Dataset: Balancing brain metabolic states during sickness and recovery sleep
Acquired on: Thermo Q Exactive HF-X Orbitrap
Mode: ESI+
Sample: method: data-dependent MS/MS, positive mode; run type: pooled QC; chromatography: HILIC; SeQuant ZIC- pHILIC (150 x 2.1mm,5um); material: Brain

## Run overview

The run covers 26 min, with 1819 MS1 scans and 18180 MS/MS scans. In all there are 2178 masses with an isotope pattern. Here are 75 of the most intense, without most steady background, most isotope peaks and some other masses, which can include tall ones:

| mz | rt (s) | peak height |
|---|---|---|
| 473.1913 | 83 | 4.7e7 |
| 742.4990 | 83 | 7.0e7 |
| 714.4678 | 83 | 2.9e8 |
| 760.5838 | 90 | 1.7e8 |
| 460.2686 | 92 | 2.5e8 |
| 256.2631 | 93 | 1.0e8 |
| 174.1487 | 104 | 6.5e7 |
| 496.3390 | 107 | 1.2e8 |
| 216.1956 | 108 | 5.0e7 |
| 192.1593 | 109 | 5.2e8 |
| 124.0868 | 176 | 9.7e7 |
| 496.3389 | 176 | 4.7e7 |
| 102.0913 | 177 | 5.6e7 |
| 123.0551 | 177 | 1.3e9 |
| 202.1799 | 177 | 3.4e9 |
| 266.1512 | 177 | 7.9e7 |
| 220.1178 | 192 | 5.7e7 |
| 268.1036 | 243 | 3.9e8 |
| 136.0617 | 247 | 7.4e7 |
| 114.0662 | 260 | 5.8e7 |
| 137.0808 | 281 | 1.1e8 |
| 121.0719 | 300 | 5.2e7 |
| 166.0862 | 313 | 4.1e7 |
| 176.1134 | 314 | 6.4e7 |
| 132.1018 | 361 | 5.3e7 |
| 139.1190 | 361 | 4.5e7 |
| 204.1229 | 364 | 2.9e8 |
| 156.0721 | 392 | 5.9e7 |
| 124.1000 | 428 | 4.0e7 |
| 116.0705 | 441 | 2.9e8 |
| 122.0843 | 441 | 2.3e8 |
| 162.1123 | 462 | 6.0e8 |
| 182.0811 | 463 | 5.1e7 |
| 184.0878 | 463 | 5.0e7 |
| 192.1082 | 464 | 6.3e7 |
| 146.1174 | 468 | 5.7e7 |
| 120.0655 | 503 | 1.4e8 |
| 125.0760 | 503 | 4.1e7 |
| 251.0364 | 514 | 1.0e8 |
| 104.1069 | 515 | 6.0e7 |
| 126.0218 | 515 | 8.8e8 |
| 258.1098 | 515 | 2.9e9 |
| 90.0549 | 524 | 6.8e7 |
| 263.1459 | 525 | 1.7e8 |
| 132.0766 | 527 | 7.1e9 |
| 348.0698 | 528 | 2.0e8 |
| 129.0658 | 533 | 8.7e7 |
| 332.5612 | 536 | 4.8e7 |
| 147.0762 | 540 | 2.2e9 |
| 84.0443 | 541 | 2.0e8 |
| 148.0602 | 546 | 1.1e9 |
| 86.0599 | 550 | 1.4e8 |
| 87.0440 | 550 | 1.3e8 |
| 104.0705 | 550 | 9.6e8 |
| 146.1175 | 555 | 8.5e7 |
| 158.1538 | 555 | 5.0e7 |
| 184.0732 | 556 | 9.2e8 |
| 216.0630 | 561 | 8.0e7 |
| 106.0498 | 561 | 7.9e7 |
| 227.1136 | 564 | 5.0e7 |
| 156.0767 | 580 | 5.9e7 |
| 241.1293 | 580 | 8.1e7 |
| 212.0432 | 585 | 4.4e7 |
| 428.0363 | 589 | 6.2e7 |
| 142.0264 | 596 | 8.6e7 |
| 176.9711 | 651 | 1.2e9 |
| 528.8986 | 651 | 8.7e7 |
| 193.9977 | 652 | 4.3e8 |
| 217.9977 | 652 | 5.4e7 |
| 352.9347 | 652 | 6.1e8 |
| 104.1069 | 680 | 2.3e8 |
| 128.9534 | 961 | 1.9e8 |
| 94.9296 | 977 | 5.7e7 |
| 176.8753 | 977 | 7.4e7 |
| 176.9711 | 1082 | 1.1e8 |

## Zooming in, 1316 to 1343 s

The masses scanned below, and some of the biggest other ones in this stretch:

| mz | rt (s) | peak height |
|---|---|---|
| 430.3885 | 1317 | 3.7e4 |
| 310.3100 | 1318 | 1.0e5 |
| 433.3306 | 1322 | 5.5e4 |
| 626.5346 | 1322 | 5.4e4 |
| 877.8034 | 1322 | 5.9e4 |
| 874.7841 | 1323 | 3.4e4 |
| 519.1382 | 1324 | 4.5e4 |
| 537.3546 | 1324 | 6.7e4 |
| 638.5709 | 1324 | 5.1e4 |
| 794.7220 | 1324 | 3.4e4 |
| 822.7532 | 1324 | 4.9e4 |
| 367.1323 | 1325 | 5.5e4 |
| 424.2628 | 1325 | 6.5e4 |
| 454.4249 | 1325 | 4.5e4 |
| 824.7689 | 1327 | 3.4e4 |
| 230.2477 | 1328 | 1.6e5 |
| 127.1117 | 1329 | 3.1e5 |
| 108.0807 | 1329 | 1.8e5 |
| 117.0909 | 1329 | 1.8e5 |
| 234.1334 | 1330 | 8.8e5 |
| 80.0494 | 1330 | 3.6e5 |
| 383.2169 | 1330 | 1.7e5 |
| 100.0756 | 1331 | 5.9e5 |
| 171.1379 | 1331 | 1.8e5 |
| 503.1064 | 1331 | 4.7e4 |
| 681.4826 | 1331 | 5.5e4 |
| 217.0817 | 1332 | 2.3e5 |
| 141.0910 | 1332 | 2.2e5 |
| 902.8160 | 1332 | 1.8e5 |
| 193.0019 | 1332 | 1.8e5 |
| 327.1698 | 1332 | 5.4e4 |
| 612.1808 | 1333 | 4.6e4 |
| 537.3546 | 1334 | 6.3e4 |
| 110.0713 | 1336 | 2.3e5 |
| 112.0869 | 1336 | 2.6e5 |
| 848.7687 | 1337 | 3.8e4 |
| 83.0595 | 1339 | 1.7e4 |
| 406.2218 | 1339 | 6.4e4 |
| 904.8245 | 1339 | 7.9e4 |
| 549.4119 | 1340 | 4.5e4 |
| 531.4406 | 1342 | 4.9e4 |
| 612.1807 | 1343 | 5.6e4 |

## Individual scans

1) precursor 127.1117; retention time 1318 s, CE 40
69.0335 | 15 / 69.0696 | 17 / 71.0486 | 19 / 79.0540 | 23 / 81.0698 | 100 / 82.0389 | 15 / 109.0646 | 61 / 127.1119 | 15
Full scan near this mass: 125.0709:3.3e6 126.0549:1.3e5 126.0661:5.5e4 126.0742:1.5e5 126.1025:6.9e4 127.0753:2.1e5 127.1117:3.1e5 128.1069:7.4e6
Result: The ion is C8H15O+. Possibly formed in the source.
Peak formulas, by exact mass:
- m/z 69.0335 C4H5O+ (C4H10 lost)
- m/z 69.0696 C5H9+ (C3H6O lost)
- m/z 71.0486 C4H7O+ (C4H8 lost)
- m/z 79.0540 C6H7+
- m/z 81.0698 C6H9+ (C2H6O lost)
- m/z 127.1119 C8H15O+ precursor

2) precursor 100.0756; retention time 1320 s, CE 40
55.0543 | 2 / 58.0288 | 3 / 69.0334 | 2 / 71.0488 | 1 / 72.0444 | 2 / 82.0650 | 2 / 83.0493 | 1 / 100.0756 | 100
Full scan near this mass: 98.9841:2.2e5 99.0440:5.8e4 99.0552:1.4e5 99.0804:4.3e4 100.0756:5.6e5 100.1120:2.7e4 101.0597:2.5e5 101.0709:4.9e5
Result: The ion is C5H10NO+.
Peak formulas, by exact mass:
- m/z 55.0543 C4H7+ (CH3NO lost)
- m/z 58.0288 C2H4NO+ (C3H6 lost)
- m/z 69.0334 C4H5O+ (CH5N lost)
- m/z 71.0488 C4H7O+ (CH3N lost)
- m/z 72.0444 C3H6NO+ (C2H4 lost)
- m/z 82.0650 C5H8N+ (H2O lost)
- m/z 83.0493 C5H7O+ (NH3 lost)
- m/z 100.0756 C5H10NO+ precursor

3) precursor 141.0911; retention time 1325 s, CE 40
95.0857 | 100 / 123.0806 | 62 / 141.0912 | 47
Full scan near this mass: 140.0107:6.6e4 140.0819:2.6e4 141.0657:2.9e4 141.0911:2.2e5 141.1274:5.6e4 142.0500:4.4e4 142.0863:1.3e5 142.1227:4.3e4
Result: The ion is C8H13O2+.
Peak formulas, by exact mass:
- m/z 95.0857 C7H11+ (CH2O2 lost)
- m/z 123.0806 C8H11O+ (H2O lost)
- m/z 141.0912 C8H13O2+ precursor

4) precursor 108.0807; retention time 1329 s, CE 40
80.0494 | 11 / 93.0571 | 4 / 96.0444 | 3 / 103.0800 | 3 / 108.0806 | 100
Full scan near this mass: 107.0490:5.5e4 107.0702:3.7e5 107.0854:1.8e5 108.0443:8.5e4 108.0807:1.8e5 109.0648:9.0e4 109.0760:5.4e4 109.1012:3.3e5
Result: Ion C7H10N+, likely [M+H]+ of C7H9N; structure open.
Peak formulas, by exact mass:
- m/z 80.0494 C5H6N+ (C2H4 lost)
- m/z 93.0571 C6H7N+•
- m/z 108.0806 C7H10N+ precursor
Ranked candidates for C7H9N [M+H]+:
- 3-ethylpyridine, CCc1cccnc1 (41%)
- 2-ethylpyridine, CCc1ccccn1 (20%)
- 4-ethylpyridine, CCc1ccncc1 (4%)
- not listed (35%)

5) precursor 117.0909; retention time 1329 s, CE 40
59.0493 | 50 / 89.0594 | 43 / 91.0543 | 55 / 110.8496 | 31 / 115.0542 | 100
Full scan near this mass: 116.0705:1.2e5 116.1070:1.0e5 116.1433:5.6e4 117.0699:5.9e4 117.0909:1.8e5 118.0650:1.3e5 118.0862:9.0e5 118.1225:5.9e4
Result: The ion is C6H13O2+.

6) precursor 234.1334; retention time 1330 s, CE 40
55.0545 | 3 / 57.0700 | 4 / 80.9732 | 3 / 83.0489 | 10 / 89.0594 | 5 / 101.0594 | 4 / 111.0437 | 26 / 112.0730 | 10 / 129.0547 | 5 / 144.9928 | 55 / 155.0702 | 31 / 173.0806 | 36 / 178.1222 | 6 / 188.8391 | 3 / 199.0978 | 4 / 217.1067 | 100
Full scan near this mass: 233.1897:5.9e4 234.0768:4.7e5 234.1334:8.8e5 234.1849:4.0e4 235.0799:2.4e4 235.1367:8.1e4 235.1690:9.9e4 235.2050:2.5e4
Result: [M+NH4]+ of C10H16O5; probably Lactone G (AA-DEG), O=C1CCCCC(=O)OCCOCCO1 or a near isomer.
Peak formulas, by exact mass:
- m/z 83.0489 C5H7O+
- m/z 89.0594 C4H9O2+
- m/z 101.0594 C5H9O2+
- m/z 111.0437 C6H7O2+
- m/z 129.0547 C6H9O3+
- m/z 155.0702 C8H11O3+
- m/z 173.0806 C8H13O4+ (C2H7NO lost)
- m/z 217.1067 C10H17O5+ (NH3 lost)
Ranked candidates for C10H16O5 [M+NH4]+:
- Lactone G (AA-DEG), O=C1CCCCC(=O)OCCOCCO1 (43%)
- not listed (57%)

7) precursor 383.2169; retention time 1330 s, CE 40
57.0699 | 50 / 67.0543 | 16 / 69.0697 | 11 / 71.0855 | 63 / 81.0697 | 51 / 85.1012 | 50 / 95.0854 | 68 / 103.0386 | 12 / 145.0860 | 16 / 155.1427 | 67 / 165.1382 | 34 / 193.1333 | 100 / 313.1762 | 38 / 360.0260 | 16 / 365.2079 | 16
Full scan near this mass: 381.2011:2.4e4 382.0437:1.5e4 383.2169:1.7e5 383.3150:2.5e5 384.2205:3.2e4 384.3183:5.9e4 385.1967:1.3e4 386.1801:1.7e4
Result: Candidate ion formulas, none certain: C19H31N2O6+, score 0.91. Top candidate: [M+H]+ of C19H30N2O6. If C19H31N2O6+: assigned ions: 365.2079 C19H29N2O5+, 313.1762 C15H25N2O5+, 193.1333 C11H17N2O+, 165.1382 C10H17N2+, 155.1427 C10H19O+, 145.0860 C7H13O3+, 103.0386 C4H7O3+, 95.0854 C7H11+, 85.1012 C6H13+, 81.0697 C6H9+, 71.0855 C5H11+, 69.0697 C5H9+, 67.0543 C5H7+, 57.0699 C4H9+. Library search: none. The spectrum may be mixed.

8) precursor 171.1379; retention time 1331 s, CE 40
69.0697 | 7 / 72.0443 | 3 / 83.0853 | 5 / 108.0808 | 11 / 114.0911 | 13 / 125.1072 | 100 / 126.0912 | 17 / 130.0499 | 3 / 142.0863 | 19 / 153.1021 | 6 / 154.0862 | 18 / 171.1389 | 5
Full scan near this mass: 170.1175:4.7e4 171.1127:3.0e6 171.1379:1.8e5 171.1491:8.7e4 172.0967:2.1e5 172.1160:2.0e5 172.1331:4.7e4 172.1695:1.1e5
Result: Best ion formula, uncertain: C10H19O2+. The spectrum may be mixed.

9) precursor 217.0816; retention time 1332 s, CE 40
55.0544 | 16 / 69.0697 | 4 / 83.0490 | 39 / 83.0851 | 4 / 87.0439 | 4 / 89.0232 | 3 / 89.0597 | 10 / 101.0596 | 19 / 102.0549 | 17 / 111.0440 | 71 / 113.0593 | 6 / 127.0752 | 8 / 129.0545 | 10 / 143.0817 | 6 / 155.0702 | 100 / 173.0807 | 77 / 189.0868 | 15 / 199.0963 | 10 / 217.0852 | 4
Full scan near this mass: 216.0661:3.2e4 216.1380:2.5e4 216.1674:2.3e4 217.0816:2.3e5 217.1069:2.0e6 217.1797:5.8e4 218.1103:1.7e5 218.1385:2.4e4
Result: Ion C8H13N2O5+, likely [M+H]+ of C8H12N2O5; structure open. Class: Carboxylic acids and derivatives. The spectrum may be mixed.
Peak formulas, by exact mass:
- m/z 55.0544 C4H7+
- m/z 83.0490 C5H7O+
- m/z 89.0597 C4H9O2+
- m/z 101.0596 C5H9O2+
- m/z 102.0549 C4H8NO2+
- m/z 111.0440 C6H7O2+
- m/z 113.0593 C6H9O2+
- m/z 127.0752 C7H11O2+ (CH2N2O3 lost)
- m/z 129.0545 C6H9O3+ (C2H4N2O2 lost)
- m/z 143.0817 C6H11N2O2+ (C2H2O3 lost)
- m/z 189.0868 C7H13N2O4+ (CO lost)

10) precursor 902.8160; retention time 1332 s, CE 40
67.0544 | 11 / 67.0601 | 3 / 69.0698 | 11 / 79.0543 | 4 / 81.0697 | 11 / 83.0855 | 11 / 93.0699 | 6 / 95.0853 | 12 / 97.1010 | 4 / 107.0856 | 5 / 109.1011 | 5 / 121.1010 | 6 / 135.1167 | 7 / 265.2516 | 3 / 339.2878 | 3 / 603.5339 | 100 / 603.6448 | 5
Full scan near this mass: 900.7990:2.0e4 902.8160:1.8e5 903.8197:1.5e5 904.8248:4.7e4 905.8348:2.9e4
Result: Level 3: TG 54:3 | C57H104O6 | [M+NH4]+. Sum composition; the individual chains are not resolved.
Peak formulas, by exact mass:
- m/z 67.0544 C5H7+
- m/z 69.0698 C5H9+
- m/z 79.0543 C6H7+
- m/z 81.0697 C6H9+
- m/z 83.0855 C6H11+
- m/z 93.0699 C7H9+
- m/z 95.0853 C7H11+
- m/z 107.0856 C8H11+
- m/z 109.1011 C8H13+
- m/z 121.1010 C9H13+
- m/z 135.1167 C10H15+
- m/z 603.5339 C39H71O4+
- m/z 603.6448 C42H83O+

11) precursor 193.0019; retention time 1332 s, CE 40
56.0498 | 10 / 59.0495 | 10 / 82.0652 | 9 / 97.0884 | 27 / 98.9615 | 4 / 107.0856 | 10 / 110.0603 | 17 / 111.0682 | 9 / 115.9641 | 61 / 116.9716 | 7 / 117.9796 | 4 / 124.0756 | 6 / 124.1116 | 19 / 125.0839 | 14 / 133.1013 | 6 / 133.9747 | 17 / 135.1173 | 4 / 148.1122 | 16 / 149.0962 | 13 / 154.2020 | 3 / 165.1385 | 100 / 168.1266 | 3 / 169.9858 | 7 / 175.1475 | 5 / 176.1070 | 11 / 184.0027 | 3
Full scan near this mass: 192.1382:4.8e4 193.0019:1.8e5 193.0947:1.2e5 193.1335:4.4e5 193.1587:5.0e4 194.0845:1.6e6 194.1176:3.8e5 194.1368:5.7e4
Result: Low-mass fragments fit 56.0498 C3H6N+. No confident formula. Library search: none. The spectrum may be mixed.

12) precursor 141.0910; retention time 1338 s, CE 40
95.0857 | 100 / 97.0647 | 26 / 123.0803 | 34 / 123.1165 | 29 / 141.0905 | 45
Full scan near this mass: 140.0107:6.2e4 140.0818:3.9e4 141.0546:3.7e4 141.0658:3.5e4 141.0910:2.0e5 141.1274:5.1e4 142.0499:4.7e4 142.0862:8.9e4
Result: Ion C8H13O2+, likely [M+H]+ of C8H12O2; structure open.
Peak formulas, by exact mass:
- m/z 95.0857 C7H11+ (CH2O2 lost)
- m/z 97.0647 C6H9O+ (C2H4O lost)
- m/z 123.0803 C8H11O+ (H2O lost)
- m/z 141.0905 C8H13O2+ precursor
Ranked candidates for C8H12O2 [M+H]+:
- 3,5-dimethylcyclohexane-1,2-dione, CC1CC(=O)C(=O)C(C)C1 (5%)
- 3-ethyl-2-hydroxy-4-methylcyclopent-2-en-1-one, CCC1=C(O)C(=O)CC1C (4%)
- 2-octenedial, O=CC=CCCCCC=O (4%)
- not listed (87%)

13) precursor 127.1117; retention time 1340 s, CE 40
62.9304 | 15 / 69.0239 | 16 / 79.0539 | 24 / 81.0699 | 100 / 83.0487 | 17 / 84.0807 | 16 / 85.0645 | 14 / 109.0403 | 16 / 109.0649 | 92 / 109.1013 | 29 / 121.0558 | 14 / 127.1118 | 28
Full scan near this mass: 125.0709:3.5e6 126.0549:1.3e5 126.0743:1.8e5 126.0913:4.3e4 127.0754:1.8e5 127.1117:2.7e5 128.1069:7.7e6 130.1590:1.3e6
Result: Precursor loses C2H6O to 81.0699. Low-mass fragments fit 109.1013 C8H13+, 85.0645 C5H9O+, 84.0807 C5H10N+, 83.0487 C5H7O+, 81.0699 C6H9+. Commonly read as 84.0807 (lysine or pipecolate immonium), though other structures fit. No confident formula. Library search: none. The spectrum may be mixed.

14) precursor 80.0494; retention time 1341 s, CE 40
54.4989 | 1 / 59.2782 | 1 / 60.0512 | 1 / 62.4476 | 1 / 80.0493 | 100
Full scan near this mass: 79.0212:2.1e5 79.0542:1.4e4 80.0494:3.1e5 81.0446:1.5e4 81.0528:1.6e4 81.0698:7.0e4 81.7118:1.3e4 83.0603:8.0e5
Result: The ion is C5H6N+. A better scan would help confirm this.

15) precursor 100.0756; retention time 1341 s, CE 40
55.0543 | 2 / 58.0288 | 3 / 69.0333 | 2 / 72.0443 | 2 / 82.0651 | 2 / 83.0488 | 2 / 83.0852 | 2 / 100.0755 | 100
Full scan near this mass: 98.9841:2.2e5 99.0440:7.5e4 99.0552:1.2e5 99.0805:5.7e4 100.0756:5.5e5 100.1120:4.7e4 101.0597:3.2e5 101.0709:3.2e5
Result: The ion is C5H10NO+.
Peak formulas, by exact mass:
- m/z 55.0543 C4H7+ (CH3NO lost)
- m/z 58.0288 C2H4NO+ (C3H6 lost)
- m/z 69.0333 C4H5O+ (CH5N lost)
- m/z 72.0443 C3H6NO+ (C2H4 lost)
- m/z 82.0651 C5H8N+ (H2O lost)
- m/z 83.0488 C5H7O+ (NH3 lost)
- m/z 100.0755 C5H10NO+ precursor

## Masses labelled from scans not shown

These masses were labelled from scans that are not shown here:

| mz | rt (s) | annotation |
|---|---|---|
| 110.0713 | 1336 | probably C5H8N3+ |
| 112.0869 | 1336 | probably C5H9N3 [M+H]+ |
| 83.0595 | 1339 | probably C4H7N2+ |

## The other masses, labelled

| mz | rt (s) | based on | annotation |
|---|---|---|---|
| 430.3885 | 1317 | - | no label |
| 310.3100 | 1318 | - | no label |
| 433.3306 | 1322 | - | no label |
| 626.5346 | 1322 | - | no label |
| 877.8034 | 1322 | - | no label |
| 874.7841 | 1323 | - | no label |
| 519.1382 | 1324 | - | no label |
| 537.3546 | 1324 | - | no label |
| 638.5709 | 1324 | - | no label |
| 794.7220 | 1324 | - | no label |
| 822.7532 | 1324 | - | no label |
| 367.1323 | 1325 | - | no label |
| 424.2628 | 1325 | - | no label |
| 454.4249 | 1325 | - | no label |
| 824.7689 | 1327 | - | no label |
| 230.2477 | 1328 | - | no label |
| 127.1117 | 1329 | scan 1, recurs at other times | C8H15O+ (perhaps background, or a peak's tail) |
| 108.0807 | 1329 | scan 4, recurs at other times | probably C7H9N [M+H]+ (perhaps background, or a peak's tail) |
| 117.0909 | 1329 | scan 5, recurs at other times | probably C6H13O2+ (perhaps background, or a peak's tail) |
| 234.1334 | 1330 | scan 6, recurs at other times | likely Lactone G (AA-DEG) or an isomer, C10H16O5 [M+NH4]+, usually a lab contaminant (perhaps background, or a peak's tail) |
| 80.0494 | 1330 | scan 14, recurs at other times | probably C5H6N+ (perhaps background, or a peak's tail) |
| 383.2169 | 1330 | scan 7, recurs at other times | no label (perhaps background, or a peak's tail) |
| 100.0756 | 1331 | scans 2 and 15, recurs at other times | C5H10NO+ (perhaps background, or a peak's tail) |
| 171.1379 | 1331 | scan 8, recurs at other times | tentatively C10H19O2+ (the spectrum may be mixed) (perhaps background, or a peak's tail) |
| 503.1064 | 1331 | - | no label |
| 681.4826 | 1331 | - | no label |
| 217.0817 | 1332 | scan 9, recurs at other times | probably C8H12N2O5 [M+H]+ (the spectrum may be mixed) (perhaps background, or a peak's tail) |
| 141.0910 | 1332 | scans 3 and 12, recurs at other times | probably C8H12O2 [M+H]+ (perhaps background, or a peak's tail) |
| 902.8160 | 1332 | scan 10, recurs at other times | TG 54:3, C57H104O6 [M+NH4]+ (perhaps background, or a peak's tail) |
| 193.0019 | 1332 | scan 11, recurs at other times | no label (perhaps background, or a peak's tail) |
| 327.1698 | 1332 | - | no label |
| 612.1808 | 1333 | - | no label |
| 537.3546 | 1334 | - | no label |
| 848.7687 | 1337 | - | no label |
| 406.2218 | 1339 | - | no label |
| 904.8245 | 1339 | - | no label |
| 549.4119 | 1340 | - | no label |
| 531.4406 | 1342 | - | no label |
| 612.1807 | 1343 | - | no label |